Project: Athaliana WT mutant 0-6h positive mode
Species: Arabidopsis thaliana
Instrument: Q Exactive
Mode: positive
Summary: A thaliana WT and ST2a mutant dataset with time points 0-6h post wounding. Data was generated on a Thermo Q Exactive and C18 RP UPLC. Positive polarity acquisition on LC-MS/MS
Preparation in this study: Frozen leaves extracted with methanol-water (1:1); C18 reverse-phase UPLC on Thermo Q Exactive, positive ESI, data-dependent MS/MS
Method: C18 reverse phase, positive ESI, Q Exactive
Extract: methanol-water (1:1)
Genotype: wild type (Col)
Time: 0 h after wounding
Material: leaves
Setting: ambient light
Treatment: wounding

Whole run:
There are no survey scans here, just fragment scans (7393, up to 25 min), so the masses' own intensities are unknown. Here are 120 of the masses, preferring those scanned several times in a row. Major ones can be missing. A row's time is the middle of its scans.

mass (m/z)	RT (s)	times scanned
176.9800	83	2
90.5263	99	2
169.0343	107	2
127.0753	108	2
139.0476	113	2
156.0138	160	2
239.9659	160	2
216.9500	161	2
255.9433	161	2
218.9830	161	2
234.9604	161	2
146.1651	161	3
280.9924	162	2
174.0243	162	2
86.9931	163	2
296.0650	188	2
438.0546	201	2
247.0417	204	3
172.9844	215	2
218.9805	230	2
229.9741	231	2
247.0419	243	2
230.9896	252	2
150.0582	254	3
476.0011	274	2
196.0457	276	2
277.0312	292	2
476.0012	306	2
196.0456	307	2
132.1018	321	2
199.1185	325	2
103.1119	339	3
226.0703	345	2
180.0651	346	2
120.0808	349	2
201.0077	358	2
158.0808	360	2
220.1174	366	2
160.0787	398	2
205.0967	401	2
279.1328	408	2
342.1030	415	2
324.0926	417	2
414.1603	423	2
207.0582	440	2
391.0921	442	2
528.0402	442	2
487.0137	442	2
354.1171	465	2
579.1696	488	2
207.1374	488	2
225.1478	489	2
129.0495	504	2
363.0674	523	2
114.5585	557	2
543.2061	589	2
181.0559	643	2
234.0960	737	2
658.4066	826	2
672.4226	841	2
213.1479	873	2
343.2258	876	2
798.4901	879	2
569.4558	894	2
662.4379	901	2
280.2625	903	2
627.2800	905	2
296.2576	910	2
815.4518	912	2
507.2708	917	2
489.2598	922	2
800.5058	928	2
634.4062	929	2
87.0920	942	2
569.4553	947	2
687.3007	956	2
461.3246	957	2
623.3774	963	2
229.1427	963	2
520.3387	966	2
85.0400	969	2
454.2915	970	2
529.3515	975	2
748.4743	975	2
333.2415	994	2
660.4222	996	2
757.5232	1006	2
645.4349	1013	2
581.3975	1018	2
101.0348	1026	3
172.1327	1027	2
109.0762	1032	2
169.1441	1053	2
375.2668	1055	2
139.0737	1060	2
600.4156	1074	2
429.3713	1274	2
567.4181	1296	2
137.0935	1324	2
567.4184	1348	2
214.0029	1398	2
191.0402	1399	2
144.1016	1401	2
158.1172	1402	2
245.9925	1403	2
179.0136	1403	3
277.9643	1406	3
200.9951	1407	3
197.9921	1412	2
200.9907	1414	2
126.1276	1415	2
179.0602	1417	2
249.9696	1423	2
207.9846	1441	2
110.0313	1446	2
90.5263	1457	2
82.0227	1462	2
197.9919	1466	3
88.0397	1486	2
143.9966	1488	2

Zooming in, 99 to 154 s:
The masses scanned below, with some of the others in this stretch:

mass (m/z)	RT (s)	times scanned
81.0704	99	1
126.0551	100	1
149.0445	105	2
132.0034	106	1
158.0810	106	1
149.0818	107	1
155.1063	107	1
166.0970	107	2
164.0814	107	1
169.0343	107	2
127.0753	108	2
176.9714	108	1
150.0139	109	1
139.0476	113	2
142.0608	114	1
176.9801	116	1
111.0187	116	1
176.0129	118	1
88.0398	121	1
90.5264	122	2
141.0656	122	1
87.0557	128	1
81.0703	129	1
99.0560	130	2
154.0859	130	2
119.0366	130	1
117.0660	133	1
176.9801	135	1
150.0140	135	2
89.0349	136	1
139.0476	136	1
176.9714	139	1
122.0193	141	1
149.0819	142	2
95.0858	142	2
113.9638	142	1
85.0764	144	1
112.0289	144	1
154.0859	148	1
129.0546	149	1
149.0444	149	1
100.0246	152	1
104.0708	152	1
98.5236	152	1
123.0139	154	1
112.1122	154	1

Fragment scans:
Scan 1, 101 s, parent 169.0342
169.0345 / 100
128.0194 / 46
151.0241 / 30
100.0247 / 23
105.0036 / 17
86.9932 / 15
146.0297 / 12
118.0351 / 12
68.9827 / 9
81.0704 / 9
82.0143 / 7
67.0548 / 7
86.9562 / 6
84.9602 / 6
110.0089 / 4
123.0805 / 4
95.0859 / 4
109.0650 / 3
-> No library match. Formula: undetermined. Precursor loses H2O to 151.0241. Small ions: 81.0704 C6H9+, 67.0548 C5H7+.

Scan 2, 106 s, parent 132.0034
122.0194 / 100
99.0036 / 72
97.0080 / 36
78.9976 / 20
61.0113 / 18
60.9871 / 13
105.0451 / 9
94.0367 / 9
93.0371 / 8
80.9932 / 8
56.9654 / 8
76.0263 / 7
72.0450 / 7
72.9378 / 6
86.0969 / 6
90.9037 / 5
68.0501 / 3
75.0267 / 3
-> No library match. Formula: undetermined.

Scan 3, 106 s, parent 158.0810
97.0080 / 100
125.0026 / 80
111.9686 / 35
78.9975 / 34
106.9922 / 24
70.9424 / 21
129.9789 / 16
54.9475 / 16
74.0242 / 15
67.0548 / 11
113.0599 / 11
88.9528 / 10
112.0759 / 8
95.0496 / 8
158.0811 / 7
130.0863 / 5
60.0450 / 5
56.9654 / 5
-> Tentative composition C7H12NO3+. This spectrum alone may not be enough to confirm it. Some main peaks are unassigned, so the spectrum may be mixed.

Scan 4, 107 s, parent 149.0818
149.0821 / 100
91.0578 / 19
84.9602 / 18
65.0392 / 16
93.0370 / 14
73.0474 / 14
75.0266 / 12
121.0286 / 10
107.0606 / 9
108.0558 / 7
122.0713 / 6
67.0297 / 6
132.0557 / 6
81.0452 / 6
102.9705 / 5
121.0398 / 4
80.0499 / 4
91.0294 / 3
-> Ion formula C7H9N4+; adduct and structure open.

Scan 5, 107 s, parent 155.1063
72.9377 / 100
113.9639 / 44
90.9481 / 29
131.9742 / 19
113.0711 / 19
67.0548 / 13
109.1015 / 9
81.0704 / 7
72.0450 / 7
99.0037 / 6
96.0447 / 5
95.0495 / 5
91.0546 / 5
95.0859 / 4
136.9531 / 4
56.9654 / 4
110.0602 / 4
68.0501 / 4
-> Ion C9H15O2+, likely [M+H]+ of C9H14O2; structure open. Some main peaks are unassigned, so the spectrum may be mixed.

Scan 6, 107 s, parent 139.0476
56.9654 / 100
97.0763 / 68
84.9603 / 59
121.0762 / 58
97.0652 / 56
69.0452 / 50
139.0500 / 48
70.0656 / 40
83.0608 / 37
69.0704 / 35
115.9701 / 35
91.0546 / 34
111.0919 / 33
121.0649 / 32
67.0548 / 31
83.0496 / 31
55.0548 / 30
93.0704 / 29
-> Tentative composition C4H8N2NaO2+. Another ion of the same compound would help confirm this.

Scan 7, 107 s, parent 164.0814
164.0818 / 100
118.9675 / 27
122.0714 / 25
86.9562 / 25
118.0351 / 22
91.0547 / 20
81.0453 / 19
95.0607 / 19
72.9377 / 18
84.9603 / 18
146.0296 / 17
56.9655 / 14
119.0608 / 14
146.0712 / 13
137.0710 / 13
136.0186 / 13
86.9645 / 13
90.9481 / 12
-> Tentative composition C8H10N3O+. This spectrum alone may not be enough to confirm it.

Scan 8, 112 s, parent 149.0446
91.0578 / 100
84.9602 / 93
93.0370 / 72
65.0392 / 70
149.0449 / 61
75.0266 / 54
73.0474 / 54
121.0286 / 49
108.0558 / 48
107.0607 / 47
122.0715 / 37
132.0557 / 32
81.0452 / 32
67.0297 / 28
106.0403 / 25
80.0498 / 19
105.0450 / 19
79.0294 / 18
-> Possibly a dimer of the ion at 75.0266. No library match. Formula: undetermined. Precursor loses HNCO to 106.0403. Small ions: 106.0403 C5H4N3+, 105.0450 C6H5N2+, 81.0452 C4H5N2+, 80.0498 C5H6N+, 79.0294 C4H3N2+, 67.0297 C3H3N2+.

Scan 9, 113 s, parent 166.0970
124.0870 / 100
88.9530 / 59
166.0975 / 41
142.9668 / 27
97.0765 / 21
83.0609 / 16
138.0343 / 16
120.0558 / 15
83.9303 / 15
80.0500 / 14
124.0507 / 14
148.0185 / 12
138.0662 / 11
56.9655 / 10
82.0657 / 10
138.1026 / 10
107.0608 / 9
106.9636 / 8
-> Tentative composition C8H12N3O+.
Ranked candidates for C8H11N3O [M+H]+:
CC(=O)Nc1nc(N)ccc1C (in silico) (0.05)
CC(=O)Nc1cc(C)cc(N)n1 (in silico) (0.04)
CC(=O)Nc1ccc(C)c(N)n1 (in silico) (0.03)
something else (0.88)
Peaks:
80.0500 = C5H6N+
82.0657 = C5H8N+
83.0609 = C4H7N2+
97.0765 = C5H9N2+
107.0608 = C6H7N2+
120.0558 = C6H6N3+
124.0507 = C5H6N3O+
124.0870 = C6H10N3+
138.0662 = C6H8N3O+
138.1026 = C7H12N3+
166.0975 = precursor

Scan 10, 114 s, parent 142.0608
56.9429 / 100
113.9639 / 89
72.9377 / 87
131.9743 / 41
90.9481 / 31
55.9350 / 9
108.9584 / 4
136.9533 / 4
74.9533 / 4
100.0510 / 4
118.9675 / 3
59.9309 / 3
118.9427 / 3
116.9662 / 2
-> Reads as inorganic or metal-containing ion.

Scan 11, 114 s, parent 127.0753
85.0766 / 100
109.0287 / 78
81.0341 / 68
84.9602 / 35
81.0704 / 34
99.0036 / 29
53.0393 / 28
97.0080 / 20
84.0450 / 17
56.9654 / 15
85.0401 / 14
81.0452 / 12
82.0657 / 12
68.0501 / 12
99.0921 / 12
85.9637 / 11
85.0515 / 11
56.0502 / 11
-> Ion C7H11O2+, likely [M+H]+ of C7H10O2; structure open. Some main peaks are unassigned, so the spectrum may be mixed.

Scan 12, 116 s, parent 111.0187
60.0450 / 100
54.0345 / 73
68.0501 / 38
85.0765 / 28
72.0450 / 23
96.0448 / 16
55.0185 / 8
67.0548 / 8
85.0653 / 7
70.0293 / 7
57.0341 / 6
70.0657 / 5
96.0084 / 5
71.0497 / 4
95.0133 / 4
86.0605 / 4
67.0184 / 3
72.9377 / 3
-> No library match. Formula: undetermined. Small ions: 55.0185 C3H3O+.

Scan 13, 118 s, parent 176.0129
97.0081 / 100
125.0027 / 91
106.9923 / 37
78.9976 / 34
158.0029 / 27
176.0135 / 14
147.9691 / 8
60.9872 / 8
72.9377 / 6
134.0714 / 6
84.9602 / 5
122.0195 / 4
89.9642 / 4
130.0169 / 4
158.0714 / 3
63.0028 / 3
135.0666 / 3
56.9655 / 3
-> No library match. Formula: undetermined. Precursor loses H2O to 158.0029.

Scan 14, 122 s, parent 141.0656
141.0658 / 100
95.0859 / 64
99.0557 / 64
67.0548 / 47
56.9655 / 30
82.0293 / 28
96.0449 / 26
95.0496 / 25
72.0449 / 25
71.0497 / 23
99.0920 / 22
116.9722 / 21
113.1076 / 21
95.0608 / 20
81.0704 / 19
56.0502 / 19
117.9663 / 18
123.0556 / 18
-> Ion formula C6H9N2O2+; adduct and structure open.
Peaks:
56.0502 = C3H6N+
67.0548 = C5H7+
71.0497 = C4H7O+
72.0449 = C3H6NO+
82.0293 = C4H4NO+
95.0608 = C5H7N2+
96.0449 = C5H6NO+
99.0557 = C4H7N2O+
123.0556 = C6H7N2O+
141.0658 = precursor

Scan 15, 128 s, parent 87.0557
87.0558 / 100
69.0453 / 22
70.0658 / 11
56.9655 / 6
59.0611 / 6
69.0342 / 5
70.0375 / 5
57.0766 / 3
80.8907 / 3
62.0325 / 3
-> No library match. Formula: undetermined. Precursor loses H2O to 69.0453, CO to 59.0611. Small ions: 69.0453 C3H5N2+, 59.0611 C2H7N2+.

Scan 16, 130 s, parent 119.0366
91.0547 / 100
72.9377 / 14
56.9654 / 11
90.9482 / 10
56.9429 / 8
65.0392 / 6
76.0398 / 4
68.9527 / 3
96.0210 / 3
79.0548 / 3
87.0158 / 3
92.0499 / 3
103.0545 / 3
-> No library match. Formula: undetermined. Small ions: 65.0392 C5H5+.

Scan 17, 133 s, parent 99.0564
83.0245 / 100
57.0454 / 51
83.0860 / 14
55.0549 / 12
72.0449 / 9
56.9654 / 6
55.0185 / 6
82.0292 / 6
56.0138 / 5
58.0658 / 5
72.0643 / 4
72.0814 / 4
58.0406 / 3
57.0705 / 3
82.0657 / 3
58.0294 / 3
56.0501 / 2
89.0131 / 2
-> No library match. Formula: undetermined. Precursor loses C2H2O to 57.0454. Small ions: 83.0245 C3H3N2O+, 82.0292 C4H4NO+, 72.0449 C3H6NO+, 57.0454 C2H5N2+, 56.0138 C2H2NO+, 55.0549 C4H7+, 55.0185 C3H3O+.

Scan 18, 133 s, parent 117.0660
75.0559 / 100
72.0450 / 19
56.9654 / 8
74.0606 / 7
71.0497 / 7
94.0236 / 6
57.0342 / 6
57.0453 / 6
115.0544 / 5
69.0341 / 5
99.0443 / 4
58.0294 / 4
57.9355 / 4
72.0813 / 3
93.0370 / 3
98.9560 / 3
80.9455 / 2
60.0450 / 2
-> Ion C4H9N2O2+, likely [M+H]+ of C4H8N2O2; structure open.
Ranked candidates for C4H8N2O2 [M+H]+:
CC(=O)NNC(C)=O (0.20)
N-Acetylglycinamide, CC(=O)NCC(N)=O (0.11)
N-(formamidomethyl)acetamide, CC(=O)NCNC=O (0.05)
something else (0.64)
Peaks:
57.0342 = C3H5O+
57.0453 = C2H5N2+
72.0450 = C3H6NO+
74.0606 = C3H8NO+
75.0559 = C2H7N2O+

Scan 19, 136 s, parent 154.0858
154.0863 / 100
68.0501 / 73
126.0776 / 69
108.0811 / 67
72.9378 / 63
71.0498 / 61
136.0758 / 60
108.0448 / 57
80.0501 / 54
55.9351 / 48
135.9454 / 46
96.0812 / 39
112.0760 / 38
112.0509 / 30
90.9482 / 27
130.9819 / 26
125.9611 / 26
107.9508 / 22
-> Ion C8H12NO2+, likely [M+H]+ of C8H11NO2; structure open.

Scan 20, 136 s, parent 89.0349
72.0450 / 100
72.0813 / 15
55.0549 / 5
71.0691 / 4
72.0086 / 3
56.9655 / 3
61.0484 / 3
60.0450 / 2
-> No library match. Formula: undetermined.

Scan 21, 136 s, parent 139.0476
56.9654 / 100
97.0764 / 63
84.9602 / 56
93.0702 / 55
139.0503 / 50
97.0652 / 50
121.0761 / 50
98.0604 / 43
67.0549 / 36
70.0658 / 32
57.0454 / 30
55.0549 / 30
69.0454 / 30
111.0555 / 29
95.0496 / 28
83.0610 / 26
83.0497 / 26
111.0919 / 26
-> Ion formula C4H8N2NaO2+; adduct and structure open. Another ion of the same compound would help confirm this.

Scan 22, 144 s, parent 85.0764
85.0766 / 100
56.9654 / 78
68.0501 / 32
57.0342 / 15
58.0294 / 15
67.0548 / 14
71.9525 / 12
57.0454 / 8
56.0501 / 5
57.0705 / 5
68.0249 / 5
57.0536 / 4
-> Tentative composition C4H9N2+.

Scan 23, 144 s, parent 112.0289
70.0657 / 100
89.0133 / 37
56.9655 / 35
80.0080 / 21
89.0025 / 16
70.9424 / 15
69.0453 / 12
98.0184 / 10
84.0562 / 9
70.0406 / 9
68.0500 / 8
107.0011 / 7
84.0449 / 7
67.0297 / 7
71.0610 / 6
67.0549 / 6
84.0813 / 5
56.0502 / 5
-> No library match. Formula: undetermined. Small ions: 67.0297 C3H3N2+.

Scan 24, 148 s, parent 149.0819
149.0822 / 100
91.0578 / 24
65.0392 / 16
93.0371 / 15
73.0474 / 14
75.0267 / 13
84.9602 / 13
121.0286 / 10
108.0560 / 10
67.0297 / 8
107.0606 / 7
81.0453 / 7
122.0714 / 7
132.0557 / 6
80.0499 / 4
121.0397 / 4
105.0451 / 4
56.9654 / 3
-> Ion formula C7H9N4+; adduct and structure open.

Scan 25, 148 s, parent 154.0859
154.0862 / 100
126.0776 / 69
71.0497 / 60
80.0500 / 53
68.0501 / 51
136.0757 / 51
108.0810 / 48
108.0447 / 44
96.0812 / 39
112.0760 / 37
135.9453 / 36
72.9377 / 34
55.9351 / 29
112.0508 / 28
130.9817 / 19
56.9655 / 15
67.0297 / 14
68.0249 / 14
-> Ion C8H12NO2+, likely [M+H]+ of C8H11NO2; structure open.
Peaks:
68.0501 = C4H6N+
71.0497 = C4H7O+
80.0500 = C5H6N+
96.0812 = C6H10N+
108.0447 = C6H6NO+
108.0810 = C7H10N+
112.0760 = C6H10NO+
136.0757 = C8H10NO+
154.0862 = precursor

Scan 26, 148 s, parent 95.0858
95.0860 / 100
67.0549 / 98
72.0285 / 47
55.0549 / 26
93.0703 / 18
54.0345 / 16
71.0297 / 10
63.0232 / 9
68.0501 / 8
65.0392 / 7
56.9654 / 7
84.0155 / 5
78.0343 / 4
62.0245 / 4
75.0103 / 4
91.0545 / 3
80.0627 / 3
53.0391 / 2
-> Tentative composition C7H11+.
Peaks:
55.0549 = C4H7+
65.0392 = C5H5+
67.0549 = C5H7+
95.0860 = precursor

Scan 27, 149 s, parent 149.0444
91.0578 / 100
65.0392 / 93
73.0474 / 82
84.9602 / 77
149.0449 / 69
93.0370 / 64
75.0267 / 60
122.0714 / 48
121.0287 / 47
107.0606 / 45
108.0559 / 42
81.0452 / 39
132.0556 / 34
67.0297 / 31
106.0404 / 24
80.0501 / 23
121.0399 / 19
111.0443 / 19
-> Possibly a dimer of the ion at 75.0267. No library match. Formula: undetermined. Precursor loses HNCO to 106.0404. Small ions: 111.0443 C6H7O2+, 106.0404 C5H4N3+, 81.0452 C4H5N2+, 80.0501 C5H6N+, 67.0297 C3H3N2+, 65.0392 C5H5+.

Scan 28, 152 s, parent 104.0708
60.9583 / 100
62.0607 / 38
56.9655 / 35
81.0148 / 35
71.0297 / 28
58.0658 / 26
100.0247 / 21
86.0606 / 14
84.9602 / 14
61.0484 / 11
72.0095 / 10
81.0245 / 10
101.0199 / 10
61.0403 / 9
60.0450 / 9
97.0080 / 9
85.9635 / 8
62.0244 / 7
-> Ion C4H10NO2+, likely [M+H]+ of C4H9NO2; structure open. Some main peaks are unassigned, so the spectrum may be mixed.

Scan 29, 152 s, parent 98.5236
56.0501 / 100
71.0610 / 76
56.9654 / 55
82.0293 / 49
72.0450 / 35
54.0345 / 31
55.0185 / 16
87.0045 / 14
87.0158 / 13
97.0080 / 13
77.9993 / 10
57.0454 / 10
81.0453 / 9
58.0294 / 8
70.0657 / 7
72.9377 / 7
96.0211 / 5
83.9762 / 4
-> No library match. Formula: undetermined.

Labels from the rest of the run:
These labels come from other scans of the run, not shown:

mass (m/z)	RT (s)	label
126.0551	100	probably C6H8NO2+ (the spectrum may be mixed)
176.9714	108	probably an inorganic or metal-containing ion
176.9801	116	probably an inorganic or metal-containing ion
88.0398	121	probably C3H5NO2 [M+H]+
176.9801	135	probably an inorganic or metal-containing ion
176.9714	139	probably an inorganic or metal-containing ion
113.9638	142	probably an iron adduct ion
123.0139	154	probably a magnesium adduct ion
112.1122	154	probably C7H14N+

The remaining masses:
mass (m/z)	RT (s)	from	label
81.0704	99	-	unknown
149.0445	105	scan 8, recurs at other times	unknown (perhaps background, or a peak's tail)
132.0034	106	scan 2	unknown
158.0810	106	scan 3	tentatively C7H12NO3+ (the spectrum may be mixed)
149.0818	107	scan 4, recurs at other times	probably C7H9N4+ (perhaps background, or a peak's tail)
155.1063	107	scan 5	probably C9H14O2 [M+H]+ (the spectrum may be mixed)
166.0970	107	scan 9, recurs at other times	tentatively C8H12N3O+ (perhaps background, or a peak's tail)
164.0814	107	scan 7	tentatively C8H10N3O+
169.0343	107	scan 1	unknown
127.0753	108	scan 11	probably C7H10O2 [M+H]+ (the spectrum may be mixed)
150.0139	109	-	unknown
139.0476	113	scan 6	tentatively C4H8N2NaO2+
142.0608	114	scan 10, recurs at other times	probably an inorganic or metal-containing ion (perhaps background, or a peak's tail)
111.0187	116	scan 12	unknown
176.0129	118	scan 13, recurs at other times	unknown (perhaps background, or a peak's tail)
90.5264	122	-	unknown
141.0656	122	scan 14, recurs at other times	C6H9N2O2+ (perhaps background, or a peak's tail)
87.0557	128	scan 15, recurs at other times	unknown (perhaps background, or a peak's tail)
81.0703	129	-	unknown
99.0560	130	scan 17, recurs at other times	unknown (perhaps background, or a peak's tail)
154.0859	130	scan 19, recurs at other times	probably C8H11NO2 [M+H]+ (perhaps background, or a peak's tail)
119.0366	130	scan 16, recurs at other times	unknown (perhaps background, or a peak's tail)
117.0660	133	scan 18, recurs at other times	probably C4H8N2O2 [M+H]+ (perhaps background, or a peak's tail)
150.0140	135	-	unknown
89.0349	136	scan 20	unknown
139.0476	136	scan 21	probably C4H8N2NaO2+
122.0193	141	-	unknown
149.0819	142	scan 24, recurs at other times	probably C7H9N4+ (perhaps background, or a peak's tail)
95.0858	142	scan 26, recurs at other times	tentatively C7H11+ (perhaps background, or a peak's tail)
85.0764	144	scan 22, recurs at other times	tentatively C4H9N2+ (perhaps background, or a peak's tail)
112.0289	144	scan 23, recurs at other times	unknown (perhaps background, or a peak's tail)
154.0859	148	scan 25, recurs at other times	probably C8H11NO2 [M+H]+ (perhaps background, or a peak's tail)
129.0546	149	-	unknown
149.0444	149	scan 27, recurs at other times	unknown (perhaps background, or a peak's tail)
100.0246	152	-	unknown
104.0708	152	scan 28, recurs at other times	probably C4H9NO2 [M+H]+ (the spectrum may be mixed) (perhaps background, or a peak's tail)
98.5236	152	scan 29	unknown